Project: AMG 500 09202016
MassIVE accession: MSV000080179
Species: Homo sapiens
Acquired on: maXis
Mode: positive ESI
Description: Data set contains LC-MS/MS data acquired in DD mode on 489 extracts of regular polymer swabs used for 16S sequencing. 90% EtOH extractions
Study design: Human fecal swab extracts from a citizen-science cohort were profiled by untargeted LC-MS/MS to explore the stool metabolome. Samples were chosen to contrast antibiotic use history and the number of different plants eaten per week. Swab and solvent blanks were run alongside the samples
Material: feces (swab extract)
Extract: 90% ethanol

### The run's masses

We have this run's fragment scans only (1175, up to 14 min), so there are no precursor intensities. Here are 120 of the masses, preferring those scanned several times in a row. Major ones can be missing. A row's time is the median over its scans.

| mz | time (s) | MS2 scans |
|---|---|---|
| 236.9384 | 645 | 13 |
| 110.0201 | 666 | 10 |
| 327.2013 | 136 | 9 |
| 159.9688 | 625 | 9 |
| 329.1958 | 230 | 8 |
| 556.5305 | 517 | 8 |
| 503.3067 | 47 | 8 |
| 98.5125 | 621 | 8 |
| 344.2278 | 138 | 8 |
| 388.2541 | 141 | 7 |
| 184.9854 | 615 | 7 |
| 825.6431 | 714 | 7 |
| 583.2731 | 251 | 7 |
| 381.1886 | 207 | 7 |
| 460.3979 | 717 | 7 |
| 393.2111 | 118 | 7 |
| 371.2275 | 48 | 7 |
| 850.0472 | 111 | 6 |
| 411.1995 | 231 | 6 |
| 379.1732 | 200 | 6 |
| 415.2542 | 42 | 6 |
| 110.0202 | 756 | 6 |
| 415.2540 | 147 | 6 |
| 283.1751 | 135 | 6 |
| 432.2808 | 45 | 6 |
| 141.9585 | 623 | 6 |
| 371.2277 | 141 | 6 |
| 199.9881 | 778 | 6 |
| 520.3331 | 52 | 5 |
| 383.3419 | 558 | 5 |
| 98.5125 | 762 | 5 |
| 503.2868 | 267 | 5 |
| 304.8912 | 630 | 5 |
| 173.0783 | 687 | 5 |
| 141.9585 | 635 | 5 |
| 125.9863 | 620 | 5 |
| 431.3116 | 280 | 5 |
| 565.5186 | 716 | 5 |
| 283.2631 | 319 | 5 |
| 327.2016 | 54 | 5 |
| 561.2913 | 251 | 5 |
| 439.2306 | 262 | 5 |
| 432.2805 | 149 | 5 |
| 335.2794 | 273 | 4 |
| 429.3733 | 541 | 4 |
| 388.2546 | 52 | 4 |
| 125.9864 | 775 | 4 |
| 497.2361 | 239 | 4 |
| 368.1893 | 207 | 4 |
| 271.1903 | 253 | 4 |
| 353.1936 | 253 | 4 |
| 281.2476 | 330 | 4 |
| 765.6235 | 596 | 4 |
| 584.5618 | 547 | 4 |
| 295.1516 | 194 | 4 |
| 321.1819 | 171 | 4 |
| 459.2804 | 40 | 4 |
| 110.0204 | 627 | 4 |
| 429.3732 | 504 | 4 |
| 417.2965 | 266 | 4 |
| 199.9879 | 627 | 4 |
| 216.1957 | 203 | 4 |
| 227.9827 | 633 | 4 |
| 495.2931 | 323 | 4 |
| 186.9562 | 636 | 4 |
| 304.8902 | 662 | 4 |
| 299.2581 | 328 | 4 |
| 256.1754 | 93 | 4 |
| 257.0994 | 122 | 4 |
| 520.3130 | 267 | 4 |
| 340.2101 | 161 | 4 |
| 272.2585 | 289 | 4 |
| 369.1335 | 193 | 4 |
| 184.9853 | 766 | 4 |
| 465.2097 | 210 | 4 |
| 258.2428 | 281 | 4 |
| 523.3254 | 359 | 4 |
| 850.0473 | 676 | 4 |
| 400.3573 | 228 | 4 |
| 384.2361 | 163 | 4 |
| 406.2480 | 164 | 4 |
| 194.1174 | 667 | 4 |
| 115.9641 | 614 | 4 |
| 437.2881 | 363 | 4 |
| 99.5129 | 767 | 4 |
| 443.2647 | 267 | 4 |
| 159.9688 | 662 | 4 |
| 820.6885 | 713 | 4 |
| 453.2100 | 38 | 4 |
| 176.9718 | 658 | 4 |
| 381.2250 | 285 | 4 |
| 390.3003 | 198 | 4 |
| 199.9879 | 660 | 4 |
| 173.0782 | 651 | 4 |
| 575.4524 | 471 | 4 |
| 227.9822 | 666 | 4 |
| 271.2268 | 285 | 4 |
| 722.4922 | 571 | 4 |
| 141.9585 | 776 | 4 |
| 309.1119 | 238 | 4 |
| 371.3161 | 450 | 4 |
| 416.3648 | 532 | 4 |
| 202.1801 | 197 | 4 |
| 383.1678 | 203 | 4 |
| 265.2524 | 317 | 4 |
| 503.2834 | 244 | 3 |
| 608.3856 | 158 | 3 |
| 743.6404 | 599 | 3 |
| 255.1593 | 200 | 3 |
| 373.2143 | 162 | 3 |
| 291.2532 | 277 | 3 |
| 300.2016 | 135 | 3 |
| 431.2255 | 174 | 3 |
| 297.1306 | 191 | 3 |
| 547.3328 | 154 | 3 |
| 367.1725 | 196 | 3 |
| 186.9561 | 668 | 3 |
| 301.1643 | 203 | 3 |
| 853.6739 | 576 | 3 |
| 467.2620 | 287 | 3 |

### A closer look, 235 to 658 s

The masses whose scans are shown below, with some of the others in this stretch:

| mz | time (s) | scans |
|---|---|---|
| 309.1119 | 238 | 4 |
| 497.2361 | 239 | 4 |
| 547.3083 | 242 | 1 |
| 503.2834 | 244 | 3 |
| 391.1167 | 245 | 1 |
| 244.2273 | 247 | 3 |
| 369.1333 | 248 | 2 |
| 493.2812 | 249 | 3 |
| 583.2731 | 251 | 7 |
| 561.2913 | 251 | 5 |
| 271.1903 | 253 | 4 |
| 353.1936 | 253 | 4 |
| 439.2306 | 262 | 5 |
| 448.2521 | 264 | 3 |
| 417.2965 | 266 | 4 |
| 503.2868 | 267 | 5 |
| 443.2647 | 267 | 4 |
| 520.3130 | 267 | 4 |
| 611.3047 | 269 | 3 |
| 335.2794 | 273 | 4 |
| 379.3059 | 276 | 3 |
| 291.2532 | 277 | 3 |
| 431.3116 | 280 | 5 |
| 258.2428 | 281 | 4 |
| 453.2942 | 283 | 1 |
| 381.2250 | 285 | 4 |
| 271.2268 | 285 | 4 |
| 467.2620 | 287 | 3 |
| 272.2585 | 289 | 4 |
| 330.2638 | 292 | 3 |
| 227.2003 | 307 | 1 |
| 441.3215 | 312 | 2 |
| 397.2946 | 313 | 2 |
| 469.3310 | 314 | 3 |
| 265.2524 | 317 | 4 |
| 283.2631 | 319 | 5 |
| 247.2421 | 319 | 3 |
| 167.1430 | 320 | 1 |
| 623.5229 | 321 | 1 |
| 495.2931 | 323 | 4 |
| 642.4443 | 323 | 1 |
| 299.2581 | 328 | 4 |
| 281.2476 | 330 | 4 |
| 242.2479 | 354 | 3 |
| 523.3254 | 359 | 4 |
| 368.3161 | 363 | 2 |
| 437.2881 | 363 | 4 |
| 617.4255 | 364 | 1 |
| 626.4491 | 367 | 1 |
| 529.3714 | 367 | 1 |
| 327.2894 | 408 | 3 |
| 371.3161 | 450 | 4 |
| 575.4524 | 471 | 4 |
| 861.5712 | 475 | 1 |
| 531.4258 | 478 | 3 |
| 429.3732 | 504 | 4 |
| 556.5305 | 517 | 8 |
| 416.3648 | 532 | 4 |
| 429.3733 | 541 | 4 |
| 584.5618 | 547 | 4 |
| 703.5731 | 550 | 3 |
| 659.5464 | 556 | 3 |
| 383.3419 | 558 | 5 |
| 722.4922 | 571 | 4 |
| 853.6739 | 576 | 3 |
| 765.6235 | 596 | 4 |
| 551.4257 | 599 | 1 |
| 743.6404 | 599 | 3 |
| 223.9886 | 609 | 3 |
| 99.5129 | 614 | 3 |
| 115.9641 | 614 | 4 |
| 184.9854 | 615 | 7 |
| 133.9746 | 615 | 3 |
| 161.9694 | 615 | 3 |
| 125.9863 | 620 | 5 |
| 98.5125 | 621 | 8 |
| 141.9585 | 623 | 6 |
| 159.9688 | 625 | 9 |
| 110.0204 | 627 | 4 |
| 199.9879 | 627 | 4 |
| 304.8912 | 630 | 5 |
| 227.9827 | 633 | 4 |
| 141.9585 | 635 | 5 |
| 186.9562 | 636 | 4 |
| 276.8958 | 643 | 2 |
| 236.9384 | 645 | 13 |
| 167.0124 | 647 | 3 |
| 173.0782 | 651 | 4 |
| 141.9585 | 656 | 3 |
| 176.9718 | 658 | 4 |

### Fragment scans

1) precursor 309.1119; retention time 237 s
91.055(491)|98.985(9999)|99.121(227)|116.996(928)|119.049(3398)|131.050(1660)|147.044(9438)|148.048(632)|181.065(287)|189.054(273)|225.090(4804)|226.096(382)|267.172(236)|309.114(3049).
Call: Likely formula C19H16O4 ([M+H]+, ion C19H17O4+).

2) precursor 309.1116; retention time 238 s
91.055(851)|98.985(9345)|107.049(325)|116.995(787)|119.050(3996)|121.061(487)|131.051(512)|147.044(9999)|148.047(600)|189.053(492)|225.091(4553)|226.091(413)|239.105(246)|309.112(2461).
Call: Likely formula C19H16O4 ([M+H]+, ion C19H17O4+).
Peak formulas, by exact mass:
  309.112 C19H17O4+ (precursor)
  225.091 C15H13O2+ loss of C4H4O2
  147.044 C9H7O2+
  119.050 C8H7O+
  91.055 C7H7+
Structure candidates for C19H16O4 [M+H]+, most likely first:
  Bisdemethoxycurcumin, O=C(C=Cc1ccc(O)cc1)CC(=O)C=Cc1ccc(O)cc1 0.17
  5-hydroxy-1,7-bis(3-hydroxyphenyl)hepta-1,4,6-trien-3-one, O=C(C=Cc1cccc(O)c1)C=C(O)C=Cc1cccc(O)c1 0.05
  none of these 0.78

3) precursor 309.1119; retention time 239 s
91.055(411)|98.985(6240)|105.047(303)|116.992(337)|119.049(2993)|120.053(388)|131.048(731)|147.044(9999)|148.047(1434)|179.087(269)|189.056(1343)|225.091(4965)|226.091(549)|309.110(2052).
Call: Likely formula C19H16O4 ([M+H]+, ion C19H17O4+).
Peak formulas, by exact mass:
  309.110 C19H17O4+ (precursor)
  225.091 C15H13O2+ loss of C4H4O2
  147.044 C9H7O2+
  119.049 C8H7O+
  91.055 C7H7+
Structure candidates for C19H16O4 [M+H]+, most likely first:
  Bisdemethoxycurcumin, O=C(C=Cc1ccc(O)cc1)CC(=O)C=Cc1ccc(O)cc1 0.17
  5-hydroxy-1,7-bis(3-hydroxyphenyl)hepta-1,4,6-trien-3-one, O=C(C=Cc1cccc(O)c1)C=C(O)C=Cc1cccc(O)c1 0.05
  none of these 0.78

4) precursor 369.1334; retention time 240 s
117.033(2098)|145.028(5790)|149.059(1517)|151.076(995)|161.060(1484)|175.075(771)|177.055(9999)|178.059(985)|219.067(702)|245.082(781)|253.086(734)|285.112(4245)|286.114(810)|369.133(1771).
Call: Putatively curcumin (C21H20O6, [M+H]+): COc1cc(C=CC(=O)CC(=O)C=Cc2ccc(O)c(OC)c2)ccc1O Could also be COc1cc(C=CC(=O)C=C(O)C=Cc2ccc(O)c(OC)c2)ccc1O. Compound class: Phenylpropanoids and polyketides / Diarylheptanoids.
Peak formulas, by exact mass:
  369.133 C21H21O6+ (precursor)
  285.112 C17H17O4+ loss of C4H4O2
  253.086 C16H13O3+
  245.082 C14H13O4+
  177.055 C10H9O3+
  175.075 C11H11O2+
  161.060 C10H9O2+
  151.076 C9H11O2+
  149.059 C9H9O2+
  145.028 C9H5O2+
  117.033 C8H5O+

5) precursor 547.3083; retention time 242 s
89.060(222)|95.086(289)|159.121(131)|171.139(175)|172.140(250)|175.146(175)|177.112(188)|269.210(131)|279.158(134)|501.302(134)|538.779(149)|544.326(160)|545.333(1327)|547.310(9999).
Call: Losses from the precursor: CH2O2 to 501.302. Small ions: 89.060 C4H9O2+. No confident formula. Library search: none.

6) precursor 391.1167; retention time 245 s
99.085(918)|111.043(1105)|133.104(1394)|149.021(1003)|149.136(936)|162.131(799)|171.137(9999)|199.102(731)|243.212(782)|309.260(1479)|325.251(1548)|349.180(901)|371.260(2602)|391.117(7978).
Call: Appears at about the same time as scan 4, and the two masses fit one molecule, C21H20O6, as [M+H]+ there and [M+Na]+ here. Going by this scan only: No confident formula. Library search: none.

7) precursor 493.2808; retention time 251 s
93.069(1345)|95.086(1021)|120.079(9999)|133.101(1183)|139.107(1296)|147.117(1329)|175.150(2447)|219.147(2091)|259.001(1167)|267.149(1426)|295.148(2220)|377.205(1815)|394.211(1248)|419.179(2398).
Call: Ion formula probably C28H37N4O4+.
Peak formulas, by exact mass:
  267.149 C17H19N2O+
  147.117 C11H15+
  133.101 C10H13+
  95.086 C7H11+

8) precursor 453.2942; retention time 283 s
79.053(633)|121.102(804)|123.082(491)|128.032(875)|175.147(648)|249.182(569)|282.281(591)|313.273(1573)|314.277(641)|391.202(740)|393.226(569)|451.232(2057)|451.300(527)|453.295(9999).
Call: Composition C22H42N2NaO6+; not identified further. Another ion of the same compound would help confirm this.

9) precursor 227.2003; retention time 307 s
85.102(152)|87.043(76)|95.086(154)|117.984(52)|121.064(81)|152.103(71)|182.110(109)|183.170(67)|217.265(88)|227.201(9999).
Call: Ion formula probably C14H27O2+.

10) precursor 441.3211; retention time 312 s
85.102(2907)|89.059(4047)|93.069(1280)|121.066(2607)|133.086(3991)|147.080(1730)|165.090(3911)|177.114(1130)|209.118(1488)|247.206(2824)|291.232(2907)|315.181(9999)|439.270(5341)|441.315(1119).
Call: [M+H]+ of C25H44O6; a weak lead is CCCCCCC(C)(C)c1ccc(OCCOCCOCCOCCOCCO)cc1 or something close to it.
Peak formulas, by exact mass:
  315.181 C16H27O6+
  291.232 C19H31O2+
  247.206 C17H27O+
  209.118 C12H17O3+
  165.090 C10H13O2+
  147.080 C10H11O+
  121.066 C8H9O+
  93.069 C7H9+
  85.102 C6H13+
Structure candidates for C25H44O6 [M+H]+, most likely first:
  CCCCCCC(C)(C)c1ccc(OCCOCCOCCOCCOCCO)cc1 0.21
  CCCCCCCCCc1ccc(OCCOCCOCCOCCOCCO)cc1 0.12
  none of these 0.67

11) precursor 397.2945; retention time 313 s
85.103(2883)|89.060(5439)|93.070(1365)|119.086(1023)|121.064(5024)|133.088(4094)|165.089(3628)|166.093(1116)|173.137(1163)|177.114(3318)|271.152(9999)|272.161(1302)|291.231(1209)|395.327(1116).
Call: Ion formula probably C23H41O5+. This scan alone may not settle the call.

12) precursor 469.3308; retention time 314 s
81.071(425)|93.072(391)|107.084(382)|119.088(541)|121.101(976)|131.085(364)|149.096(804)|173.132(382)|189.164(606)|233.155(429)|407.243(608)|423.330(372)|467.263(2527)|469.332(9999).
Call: Ion formula probably C30H45O4+. The call may need more than this one scan.

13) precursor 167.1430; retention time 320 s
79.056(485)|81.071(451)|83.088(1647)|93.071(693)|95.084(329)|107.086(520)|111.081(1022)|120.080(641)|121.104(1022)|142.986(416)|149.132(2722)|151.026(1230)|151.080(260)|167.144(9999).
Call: Losses from the precursor: H2O to 149.132, C4H8 to 111.081. Small ions: 149.132 C11H17+, 111.081 C7H11O+, 107.086 C8H11+. No confident formula. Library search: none.

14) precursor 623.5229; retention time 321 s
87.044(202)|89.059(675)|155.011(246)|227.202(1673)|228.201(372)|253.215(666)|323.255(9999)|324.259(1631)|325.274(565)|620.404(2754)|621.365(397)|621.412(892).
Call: Ion formula probably C36H72NaO6+.
Peak formulas, by exact mass:
  325.274 C20H37O3+
  323.255 C18H36NaO3+
  253.215 C14H30NaO2+

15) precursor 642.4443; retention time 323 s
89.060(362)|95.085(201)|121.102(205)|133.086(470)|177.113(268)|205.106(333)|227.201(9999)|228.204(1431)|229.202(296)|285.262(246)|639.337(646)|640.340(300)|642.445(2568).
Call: [M+NH4]+ of C31H60O12; a weak lead is CCCCCCCCCCCC(=O)OCCOCCOCCOCCOCCOCCOCCOCCOCCC(=O)O or something close to it.
Peak formulas, by exact mass:
  642.445 C31H64NO12+ (precursor)
  227.201 C14H27O2+
  133.086 C6H13O3+
Structure candidates for C31H60O12 [M+NH4]+, most likely first:
  CCCCCCCCCCCC(=O)OCCOCCOCCOCCOCCOCCOCCOCCOCCC(=O)O 0.30
  CCCCCCCCCCCC(=O)OCCOCCOCCOCCOCCOCCOCCOCCOCC(=O)OC 0.18
  none of these 0.52

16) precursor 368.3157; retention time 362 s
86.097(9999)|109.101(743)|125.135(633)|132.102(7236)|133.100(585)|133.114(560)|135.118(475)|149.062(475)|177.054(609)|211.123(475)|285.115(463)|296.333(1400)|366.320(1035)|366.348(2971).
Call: Tentatively the lipid FA 16:1 amide of leucine (C22H41NO3, [M+H]+).
Peak formulas, by exact mass:
  135.118 C10H15+
  132.102 C6H14NO2+
  109.101 C8H13+
  86.097 C5H12N+

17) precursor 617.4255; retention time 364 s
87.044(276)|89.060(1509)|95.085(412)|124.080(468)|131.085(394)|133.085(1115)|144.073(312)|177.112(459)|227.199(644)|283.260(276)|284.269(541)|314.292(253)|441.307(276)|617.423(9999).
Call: Small ions: 131.085 C10H11+, 87.044 C4H7O2+. No confident formula. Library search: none.

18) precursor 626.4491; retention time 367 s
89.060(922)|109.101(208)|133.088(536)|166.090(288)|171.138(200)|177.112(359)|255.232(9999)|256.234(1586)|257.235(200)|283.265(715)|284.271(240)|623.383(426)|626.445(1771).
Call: Ion formula probably C31H64NO11+.
Peak formulas, by exact mass:
  626.445 C31H64NO11+ (precursor)
  255.232 C16H31O2+
  89.060 C4H9O2+
Structure candidates for C31H60O11 [M+NH4]+, most likely first:
  CCCCCCCCCCCCCC(=O)OCCOCCOCCOCCOCCOCCOCCOCCC(=O)O (in silico) 0.09
  CCCCCCCCCCCCCC(=O)OCCOCCOCCOCCOCCOCCOCCOCC(=O)OC (in silico) 0.03
  none of these 0.88

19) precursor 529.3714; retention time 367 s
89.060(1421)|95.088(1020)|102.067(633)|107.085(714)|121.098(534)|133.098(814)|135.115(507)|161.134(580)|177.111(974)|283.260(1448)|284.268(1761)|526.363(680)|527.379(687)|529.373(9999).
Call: Small ions: 133.098 C5H13N2O2+, 89.060 C4H9O2+. No confident formula. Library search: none.

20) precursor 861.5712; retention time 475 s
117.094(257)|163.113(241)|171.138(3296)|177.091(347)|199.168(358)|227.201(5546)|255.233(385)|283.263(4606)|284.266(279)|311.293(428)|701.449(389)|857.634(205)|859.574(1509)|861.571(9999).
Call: Ion formula probably C44H86KO13+. Another ion of the same compound would help confirm this.
Peak formulas, by exact mass:
  861.571 C44H86KO13+ (precursor)
  283.263 C18H35O2+
  255.233 C16H31O2+
  227.201 C14H27O2+
  177.091 C11H13O2+
  171.138 C10H19O2+
  163.113 C11H15O+

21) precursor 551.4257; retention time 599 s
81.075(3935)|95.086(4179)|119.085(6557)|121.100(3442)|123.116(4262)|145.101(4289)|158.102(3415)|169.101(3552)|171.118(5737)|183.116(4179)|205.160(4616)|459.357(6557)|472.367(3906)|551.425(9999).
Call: Small ions: 169.101 C13H13+, 95.086 C7H11+. No confident formula. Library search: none.

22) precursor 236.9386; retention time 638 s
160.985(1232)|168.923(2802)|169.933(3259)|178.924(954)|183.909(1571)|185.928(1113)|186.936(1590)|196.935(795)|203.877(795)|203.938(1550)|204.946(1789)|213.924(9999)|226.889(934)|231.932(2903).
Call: Reads as inorganic or metal-containing ion.

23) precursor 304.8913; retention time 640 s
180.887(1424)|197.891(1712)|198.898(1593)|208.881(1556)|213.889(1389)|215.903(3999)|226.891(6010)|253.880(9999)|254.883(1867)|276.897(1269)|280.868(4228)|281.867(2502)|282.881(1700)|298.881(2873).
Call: Reads as inorganic or metal-containing ion.

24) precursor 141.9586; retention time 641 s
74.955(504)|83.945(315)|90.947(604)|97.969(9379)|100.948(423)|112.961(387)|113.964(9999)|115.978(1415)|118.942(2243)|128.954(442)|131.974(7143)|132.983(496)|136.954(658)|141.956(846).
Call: Reads as inorganic or metal-containing ion.

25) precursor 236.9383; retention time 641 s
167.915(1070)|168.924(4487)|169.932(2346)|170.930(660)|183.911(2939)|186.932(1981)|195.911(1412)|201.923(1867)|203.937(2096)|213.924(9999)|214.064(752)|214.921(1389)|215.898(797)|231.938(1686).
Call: Reads as inorganic or metal-containing ion.

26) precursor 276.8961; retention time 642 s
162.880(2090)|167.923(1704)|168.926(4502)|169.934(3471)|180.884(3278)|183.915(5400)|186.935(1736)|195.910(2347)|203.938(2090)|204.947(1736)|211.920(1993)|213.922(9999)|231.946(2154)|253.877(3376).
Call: Reads as inorganic or metal-containing ion.

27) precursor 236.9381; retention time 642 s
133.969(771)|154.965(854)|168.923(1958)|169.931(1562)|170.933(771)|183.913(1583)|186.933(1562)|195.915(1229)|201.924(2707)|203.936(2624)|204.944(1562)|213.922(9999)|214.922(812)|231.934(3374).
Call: Reads as inorganic or metal-containing ion. This scan alone may not settle the call.

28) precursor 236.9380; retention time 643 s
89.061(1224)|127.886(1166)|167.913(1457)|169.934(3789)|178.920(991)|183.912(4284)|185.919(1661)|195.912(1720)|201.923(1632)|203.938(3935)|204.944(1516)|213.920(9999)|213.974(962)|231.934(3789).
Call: Reads as inorganic or metal-containing ion.

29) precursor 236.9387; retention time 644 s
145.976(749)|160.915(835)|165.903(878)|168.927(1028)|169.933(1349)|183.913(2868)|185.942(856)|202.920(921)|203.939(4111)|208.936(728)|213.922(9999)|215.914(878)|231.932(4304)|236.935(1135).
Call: Reads as inorganic or metal-containing ion.

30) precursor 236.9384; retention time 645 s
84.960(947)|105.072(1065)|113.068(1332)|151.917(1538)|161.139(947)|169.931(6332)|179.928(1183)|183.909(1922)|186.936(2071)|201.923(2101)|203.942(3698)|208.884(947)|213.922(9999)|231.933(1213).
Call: Reads as inorganic or metal-containing ion.

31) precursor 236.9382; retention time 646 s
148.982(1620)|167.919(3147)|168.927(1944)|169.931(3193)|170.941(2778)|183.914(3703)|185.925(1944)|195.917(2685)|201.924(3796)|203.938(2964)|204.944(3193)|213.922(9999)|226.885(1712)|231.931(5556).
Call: Reads as inorganic or metal-containing ion.

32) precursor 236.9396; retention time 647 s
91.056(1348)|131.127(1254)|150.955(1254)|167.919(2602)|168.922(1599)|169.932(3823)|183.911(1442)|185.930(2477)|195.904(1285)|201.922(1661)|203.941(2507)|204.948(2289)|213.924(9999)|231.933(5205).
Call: Reads as inorganic or metal-containing ion.

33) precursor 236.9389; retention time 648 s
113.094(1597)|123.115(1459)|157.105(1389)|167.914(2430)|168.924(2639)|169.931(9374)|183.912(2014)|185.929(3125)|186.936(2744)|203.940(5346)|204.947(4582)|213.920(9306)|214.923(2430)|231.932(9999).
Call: Reads as inorganic or metal-containing ion.

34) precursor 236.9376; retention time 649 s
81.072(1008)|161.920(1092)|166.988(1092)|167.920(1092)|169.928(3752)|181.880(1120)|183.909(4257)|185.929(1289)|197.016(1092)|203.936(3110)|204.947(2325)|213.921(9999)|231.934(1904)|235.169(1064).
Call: Reads as inorganic or metal-containing ion.

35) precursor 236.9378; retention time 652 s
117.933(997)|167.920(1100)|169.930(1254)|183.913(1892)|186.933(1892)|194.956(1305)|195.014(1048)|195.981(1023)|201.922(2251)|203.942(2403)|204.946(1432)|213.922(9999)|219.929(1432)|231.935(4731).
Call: Reads as inorganic or metal-containing ion.

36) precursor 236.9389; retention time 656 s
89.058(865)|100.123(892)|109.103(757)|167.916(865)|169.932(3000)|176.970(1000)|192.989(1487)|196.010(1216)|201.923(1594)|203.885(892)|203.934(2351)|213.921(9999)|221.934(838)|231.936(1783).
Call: Reads as inorganic or metal-containing ion.

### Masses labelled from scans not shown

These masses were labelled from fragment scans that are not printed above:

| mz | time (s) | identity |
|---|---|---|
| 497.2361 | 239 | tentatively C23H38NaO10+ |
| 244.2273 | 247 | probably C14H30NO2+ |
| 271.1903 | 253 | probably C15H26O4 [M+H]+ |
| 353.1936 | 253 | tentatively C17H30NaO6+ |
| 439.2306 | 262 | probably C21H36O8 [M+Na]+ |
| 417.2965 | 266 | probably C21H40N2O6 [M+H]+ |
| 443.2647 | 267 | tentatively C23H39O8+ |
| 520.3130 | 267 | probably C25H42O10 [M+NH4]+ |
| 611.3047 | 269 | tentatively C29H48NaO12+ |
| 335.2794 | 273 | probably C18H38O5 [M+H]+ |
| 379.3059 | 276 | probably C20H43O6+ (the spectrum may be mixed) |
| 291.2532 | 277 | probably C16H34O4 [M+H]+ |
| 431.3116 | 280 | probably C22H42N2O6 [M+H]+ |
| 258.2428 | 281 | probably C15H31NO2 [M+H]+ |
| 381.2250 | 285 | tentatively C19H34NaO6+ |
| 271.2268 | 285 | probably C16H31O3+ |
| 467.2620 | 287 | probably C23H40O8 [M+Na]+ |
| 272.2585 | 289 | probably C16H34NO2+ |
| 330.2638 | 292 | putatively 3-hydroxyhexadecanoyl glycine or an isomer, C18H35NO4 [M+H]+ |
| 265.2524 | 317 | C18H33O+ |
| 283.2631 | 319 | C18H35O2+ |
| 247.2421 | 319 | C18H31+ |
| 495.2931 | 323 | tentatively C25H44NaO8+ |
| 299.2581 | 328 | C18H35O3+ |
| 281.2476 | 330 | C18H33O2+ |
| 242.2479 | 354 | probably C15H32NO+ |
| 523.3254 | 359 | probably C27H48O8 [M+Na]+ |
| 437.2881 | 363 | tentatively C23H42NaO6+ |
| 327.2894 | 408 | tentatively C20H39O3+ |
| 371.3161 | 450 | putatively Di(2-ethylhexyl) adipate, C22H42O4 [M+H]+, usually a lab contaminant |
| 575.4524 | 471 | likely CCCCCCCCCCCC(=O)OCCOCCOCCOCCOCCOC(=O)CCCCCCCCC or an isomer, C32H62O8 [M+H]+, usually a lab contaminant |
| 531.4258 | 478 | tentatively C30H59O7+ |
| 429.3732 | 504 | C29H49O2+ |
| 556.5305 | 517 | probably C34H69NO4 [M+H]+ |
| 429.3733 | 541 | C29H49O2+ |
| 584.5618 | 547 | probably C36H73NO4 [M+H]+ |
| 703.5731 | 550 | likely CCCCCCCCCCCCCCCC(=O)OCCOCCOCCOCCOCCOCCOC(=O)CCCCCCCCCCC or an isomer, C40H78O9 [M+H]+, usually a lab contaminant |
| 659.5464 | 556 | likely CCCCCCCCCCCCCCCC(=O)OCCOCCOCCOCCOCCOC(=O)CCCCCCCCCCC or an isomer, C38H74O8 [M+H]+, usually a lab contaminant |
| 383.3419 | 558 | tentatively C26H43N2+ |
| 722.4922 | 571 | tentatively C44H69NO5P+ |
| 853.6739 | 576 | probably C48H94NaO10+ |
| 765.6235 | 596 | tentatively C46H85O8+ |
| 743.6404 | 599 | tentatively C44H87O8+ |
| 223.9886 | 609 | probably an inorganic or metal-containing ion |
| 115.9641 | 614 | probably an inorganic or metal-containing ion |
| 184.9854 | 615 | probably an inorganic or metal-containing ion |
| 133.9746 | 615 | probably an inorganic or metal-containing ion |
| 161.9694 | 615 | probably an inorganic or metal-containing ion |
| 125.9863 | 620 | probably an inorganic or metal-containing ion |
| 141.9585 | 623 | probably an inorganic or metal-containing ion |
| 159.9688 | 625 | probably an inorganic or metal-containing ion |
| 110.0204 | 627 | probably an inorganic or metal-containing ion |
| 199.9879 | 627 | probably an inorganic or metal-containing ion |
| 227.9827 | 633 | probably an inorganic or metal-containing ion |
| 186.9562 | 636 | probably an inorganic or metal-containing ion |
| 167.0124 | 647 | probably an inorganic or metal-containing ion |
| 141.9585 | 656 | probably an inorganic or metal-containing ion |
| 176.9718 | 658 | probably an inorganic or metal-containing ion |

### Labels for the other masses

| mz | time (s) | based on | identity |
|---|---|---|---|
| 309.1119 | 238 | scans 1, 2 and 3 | probably C19H16O4 [M+H]+ |
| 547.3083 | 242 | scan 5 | unknown |
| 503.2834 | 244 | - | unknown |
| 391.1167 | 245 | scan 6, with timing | probably [M+Na]+ of the molecule that gives 369.1333 (putatively curcumin or an isomer) |
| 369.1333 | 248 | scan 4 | putatively curcumin or an isomer, C21H20O6 [M+H]+ |
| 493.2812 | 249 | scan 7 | tentatively C28H37N4O4+ |
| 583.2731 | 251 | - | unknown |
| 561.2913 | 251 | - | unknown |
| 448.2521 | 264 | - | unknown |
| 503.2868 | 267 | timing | probably [M+H]+ of the molecule that gives 520.3130 (C25H42O10) |
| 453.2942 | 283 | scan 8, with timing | probably [M+Na]+ of the molecule that gives 431.3116 (C22H42N2O6) |
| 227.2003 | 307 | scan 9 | tentatively C14H27O2+ |
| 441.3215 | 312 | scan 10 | tentatively CCCCCCC(C)(C)c1ccc(OCCOCCOCCOCCOCCO)cc1 or an isomer, C25H44O6 [M+H]+, usually a lab contaminant |
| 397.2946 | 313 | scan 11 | tentatively C23H41O5+ |
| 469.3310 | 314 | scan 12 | tentatively C30H45O4+ |
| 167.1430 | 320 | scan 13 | unknown |
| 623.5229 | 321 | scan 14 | tentatively C36H72NaO6+ |
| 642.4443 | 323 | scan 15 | tentatively CCCCCCCCCCCC(=O)OCCOCCOCCOCCOCCOCCOCCOCCOCCC(=O)O or an isomer, C31H60O12 [M+NH4]+, usually a lab contaminant |
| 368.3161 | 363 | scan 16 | tentatively FA 16:1 amide of leucine, C22H41NO3 [M+H]+ |
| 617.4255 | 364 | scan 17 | unknown |
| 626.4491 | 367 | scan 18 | tentatively C31H64NO11+ |
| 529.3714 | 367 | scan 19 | unknown |
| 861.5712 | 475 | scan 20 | tentatively C44H86KO13+ |
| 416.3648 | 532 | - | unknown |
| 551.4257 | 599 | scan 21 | unknown |
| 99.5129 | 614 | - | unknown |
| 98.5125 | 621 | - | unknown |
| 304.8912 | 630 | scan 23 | probably an inorganic or metal-containing ion |
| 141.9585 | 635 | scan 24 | probably an inorganic or metal-containing ion |
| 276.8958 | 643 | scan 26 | probably an inorganic or metal-containing ion |
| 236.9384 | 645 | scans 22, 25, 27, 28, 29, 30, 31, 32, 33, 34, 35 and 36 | probably an inorganic or metal-containing ion |
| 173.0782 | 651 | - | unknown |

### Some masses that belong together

- At 248 s, 2 masses probably come from one molecule, putatively curcumin or an isomer (C21H20O6): 369.1333 [M+H]+ and 391.1167 [M+Na]+.
- At 267 s, 2 masses probably come from one molecule, C25H42O10: 520.3130 [M+NH4]+ and 503.2868 [M+H]+.
- At 280 s, 2 masses probably come from one molecule, C22H42N2O6: 431.3116 [M+H]+ and 453.2942 [M+Na]+.